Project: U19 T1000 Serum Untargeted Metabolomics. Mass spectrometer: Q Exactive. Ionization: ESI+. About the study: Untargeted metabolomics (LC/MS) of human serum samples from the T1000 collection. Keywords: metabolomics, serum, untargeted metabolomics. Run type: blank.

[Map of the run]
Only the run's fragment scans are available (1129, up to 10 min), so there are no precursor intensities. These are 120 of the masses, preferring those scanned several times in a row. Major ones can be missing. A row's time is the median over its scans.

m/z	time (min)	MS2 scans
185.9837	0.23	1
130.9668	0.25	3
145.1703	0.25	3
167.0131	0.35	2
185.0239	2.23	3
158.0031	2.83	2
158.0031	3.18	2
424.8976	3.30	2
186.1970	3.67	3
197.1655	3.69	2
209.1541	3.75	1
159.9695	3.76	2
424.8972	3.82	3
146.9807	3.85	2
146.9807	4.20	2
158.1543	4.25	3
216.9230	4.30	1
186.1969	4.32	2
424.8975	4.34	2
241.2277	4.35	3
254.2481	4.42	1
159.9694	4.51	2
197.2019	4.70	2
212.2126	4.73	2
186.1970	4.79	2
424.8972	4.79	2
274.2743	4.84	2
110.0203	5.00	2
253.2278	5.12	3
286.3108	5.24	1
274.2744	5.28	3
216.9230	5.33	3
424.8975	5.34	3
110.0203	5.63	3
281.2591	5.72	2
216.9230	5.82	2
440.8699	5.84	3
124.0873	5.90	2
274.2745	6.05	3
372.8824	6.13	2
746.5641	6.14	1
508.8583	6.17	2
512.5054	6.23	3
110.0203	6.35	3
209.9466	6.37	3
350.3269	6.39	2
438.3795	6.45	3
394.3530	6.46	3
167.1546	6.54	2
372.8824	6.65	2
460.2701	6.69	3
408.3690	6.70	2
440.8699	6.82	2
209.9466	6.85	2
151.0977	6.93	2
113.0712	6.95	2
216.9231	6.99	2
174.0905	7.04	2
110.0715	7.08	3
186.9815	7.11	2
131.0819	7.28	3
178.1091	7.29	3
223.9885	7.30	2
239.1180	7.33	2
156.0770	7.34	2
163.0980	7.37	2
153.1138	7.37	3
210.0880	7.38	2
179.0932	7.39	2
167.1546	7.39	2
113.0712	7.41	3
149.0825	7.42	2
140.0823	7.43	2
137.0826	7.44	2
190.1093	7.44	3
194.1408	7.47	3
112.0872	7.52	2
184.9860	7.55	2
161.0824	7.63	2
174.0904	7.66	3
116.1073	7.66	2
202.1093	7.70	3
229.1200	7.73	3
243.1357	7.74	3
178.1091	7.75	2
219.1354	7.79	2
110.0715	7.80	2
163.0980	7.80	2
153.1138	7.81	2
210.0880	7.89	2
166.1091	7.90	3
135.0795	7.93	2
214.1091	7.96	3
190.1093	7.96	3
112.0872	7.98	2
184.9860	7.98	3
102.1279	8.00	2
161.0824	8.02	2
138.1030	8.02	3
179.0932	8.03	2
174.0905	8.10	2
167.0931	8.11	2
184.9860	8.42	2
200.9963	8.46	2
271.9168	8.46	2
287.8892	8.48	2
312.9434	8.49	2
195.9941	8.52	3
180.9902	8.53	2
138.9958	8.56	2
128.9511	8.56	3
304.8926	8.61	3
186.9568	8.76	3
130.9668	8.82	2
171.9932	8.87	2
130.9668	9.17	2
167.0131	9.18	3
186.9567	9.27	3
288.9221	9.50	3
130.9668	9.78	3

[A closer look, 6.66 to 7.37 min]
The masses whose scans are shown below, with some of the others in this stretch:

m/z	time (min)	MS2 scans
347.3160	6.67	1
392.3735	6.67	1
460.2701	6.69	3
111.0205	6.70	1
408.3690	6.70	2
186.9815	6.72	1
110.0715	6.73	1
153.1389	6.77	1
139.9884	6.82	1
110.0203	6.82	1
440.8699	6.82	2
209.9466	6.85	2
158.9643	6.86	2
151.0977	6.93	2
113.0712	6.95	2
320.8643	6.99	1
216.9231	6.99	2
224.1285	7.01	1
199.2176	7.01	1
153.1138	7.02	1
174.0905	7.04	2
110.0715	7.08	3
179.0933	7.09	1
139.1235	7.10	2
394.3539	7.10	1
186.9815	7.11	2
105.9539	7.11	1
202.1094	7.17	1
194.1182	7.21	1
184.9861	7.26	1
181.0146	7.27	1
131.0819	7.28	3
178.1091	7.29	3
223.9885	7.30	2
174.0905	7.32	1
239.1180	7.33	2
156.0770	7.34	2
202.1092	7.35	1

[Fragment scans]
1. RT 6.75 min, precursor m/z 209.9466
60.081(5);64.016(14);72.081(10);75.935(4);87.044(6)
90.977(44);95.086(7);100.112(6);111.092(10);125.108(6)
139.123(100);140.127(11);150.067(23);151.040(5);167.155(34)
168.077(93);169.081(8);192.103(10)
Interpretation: No formula scored well. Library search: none.

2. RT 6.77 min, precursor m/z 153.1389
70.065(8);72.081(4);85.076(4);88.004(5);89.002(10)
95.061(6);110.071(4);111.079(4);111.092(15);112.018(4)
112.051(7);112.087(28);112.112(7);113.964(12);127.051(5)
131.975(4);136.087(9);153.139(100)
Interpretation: Ion formula C9H17N2+; adduct and structure open. This scan alone may not settle the call.

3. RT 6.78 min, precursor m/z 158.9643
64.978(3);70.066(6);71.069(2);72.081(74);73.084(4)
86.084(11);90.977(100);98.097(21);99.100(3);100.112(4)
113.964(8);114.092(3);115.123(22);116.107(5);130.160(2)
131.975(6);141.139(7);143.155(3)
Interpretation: No formula scored well. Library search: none.

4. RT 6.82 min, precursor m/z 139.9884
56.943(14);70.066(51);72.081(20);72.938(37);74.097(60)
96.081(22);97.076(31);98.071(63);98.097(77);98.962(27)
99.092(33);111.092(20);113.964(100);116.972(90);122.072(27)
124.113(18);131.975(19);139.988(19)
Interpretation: Likely inorganic or metal-containing ion. This scan alone may not settle the call.

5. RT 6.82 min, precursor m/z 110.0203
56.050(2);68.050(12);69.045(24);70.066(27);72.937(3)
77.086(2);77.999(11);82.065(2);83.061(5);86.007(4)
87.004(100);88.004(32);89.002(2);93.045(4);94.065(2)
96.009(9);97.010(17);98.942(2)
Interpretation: Likely inorganic or metal-containing ion. This scan alone may not settle the call.

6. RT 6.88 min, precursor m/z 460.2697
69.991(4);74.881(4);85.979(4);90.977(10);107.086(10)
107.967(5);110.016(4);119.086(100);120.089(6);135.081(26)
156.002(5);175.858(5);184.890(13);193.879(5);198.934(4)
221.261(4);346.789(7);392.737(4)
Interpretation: Tentative composition C26H38NO6+. This scan alone may not settle the call.
Peak assignments:
  107.086: C8H11+
  119.086: C9H11+
  135.081: C9H11O+

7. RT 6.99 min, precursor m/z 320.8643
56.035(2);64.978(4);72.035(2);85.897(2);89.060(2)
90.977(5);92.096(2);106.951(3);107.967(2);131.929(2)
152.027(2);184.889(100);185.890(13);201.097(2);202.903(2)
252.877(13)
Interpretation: Likely inorganic or metal-containing ion.

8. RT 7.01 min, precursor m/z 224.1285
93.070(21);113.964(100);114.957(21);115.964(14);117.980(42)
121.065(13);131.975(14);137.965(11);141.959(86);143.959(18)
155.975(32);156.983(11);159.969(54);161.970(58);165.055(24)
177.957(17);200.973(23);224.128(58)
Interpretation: Ion formula C12H18NO3+; adduct and structure open. This scan alone may not settle the call. Some main peaks are unassigned, so the spectrum may be mixed.

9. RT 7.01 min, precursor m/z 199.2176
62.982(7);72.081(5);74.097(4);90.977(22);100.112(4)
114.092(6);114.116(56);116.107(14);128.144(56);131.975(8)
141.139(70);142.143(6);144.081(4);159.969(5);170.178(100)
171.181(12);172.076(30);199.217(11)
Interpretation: Fragments with one fitting formula: 141.139 C8H17N2+, 128.144 C8H18N+. Candidate ion formulas, none certain: C12H27N2+ 0.29. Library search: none.

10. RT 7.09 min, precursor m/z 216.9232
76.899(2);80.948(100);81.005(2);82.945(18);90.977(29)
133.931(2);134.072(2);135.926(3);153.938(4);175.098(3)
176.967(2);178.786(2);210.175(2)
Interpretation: Probably not a sample metabolite as such: salt cluster ion, C2O2ClF3Na3+.

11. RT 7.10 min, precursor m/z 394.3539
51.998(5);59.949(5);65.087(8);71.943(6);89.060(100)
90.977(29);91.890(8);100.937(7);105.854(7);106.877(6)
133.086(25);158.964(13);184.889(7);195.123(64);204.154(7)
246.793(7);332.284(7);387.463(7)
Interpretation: [M+NH4]+ of C21H44O5; a weak lead is 2-[2-[2-(2-tridecoxyethoxy)ethoxy]ethoxy]ethanol, CCCCCCCCCCCCCOCCOCCOCCOCCO or something close to it. Class: Organooxygen compounds. This scan alone may not settle the call.
Peak assignments:
  195.123: C8H19O5+

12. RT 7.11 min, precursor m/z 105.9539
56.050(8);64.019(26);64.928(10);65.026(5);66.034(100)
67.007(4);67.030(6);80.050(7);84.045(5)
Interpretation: No formula scored well. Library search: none.

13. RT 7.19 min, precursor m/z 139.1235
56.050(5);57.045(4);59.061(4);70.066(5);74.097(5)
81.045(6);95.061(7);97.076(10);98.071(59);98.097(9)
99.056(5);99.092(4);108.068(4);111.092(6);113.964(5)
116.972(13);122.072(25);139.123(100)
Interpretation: Tentative composition C8H15N2+. This spectrum alone may not be enough to confirm it.

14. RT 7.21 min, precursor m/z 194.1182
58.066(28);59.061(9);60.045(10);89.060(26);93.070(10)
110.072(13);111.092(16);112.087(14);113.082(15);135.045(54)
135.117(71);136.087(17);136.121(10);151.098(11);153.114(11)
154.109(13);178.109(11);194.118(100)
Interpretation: Tentative composition C11H16NO2+. This scan alone may not settle the call.
Peak assignments:
  58.066: C3H8N+
  60.045: C2H6NO+
  93.070: C7H9+
  135.045: C8H7O2+
  135.117: C10H15+
  194.118: precursor
Candidates, with the chance of each:
  (3-carboxyphenyl)methyl-trimethylazanium, C[N+](C)(C)Cc1cccc(C(=O)O)c1 as [M]+ 24%
  (4-carboxyphenyl)methyl-trimethylazanium, C[N+](C)(C)Cc1ccc(C(=O)O)cc1 as [M]+ 13%
  1,3-Benzodioxolylbutanamine, CCC(N)Cc1ccc2c(c1)OCO2 as [M+H]+ 5%
  none of these 58%

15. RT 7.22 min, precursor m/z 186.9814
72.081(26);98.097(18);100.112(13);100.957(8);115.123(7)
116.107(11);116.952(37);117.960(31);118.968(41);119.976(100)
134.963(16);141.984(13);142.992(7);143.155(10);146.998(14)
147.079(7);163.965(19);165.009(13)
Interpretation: Likely inorganic or metal-containing ion.

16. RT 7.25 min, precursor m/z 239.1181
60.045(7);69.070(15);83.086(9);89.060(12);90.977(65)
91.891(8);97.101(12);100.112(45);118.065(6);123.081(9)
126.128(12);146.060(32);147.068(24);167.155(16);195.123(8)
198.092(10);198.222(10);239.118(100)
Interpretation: Tentative composition C15H15N2O+. This scan alone may not settle the call.

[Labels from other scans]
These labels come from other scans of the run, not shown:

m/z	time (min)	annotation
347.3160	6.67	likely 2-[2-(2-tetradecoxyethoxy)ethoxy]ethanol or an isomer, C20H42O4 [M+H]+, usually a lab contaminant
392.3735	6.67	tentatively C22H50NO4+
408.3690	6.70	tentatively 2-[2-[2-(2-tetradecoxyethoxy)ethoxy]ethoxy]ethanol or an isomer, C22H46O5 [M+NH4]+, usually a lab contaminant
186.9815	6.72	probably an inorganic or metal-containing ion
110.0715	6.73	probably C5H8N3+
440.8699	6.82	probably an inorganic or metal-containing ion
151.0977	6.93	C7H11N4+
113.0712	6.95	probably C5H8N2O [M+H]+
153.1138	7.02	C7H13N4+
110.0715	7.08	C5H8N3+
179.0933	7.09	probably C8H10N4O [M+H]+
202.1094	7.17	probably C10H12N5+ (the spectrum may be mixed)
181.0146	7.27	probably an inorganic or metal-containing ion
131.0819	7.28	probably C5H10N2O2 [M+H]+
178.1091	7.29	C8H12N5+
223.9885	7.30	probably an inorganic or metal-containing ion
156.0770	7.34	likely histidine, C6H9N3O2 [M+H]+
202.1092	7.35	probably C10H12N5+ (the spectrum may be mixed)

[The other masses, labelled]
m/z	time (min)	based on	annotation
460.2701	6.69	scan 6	tentatively C26H38NO6+
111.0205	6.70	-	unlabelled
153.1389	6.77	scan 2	probably C9H17N2+
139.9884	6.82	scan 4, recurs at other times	probably an inorganic or metal-containing ion (perhaps background, or a peak's tail)
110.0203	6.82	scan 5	probably an inorganic or metal-containing ion
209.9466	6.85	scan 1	unlabelled
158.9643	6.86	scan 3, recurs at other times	unlabelled (perhaps background, or a peak's tail)
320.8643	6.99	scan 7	probably an inorganic or metal-containing ion
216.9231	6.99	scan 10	probably a salt cluster ion
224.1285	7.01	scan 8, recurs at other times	probably C12H18NO3+ (the spectrum may be mixed) (perhaps background, or a peak's tail)
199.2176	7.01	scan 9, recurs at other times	unlabelled (perhaps background, or a peak's tail)
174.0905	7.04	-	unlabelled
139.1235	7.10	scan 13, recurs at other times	tentatively C8H15N2+ (perhaps background, or a peak's tail)
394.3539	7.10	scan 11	tentatively 2-[2-[2-(2-tridecoxyethoxy)ethoxy]ethoxy]ethanol or an isomer, C21H44O5 [M+NH4]+, usually a lab contaminant
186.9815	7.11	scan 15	probably an inorganic or metal-containing ion
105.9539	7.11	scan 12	unlabelled
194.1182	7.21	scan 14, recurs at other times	tentatively C11H16NO2+ (perhaps background, or a peak's tail)
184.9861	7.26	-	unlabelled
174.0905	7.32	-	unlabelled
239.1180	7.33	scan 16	tentatively C15H15N2O+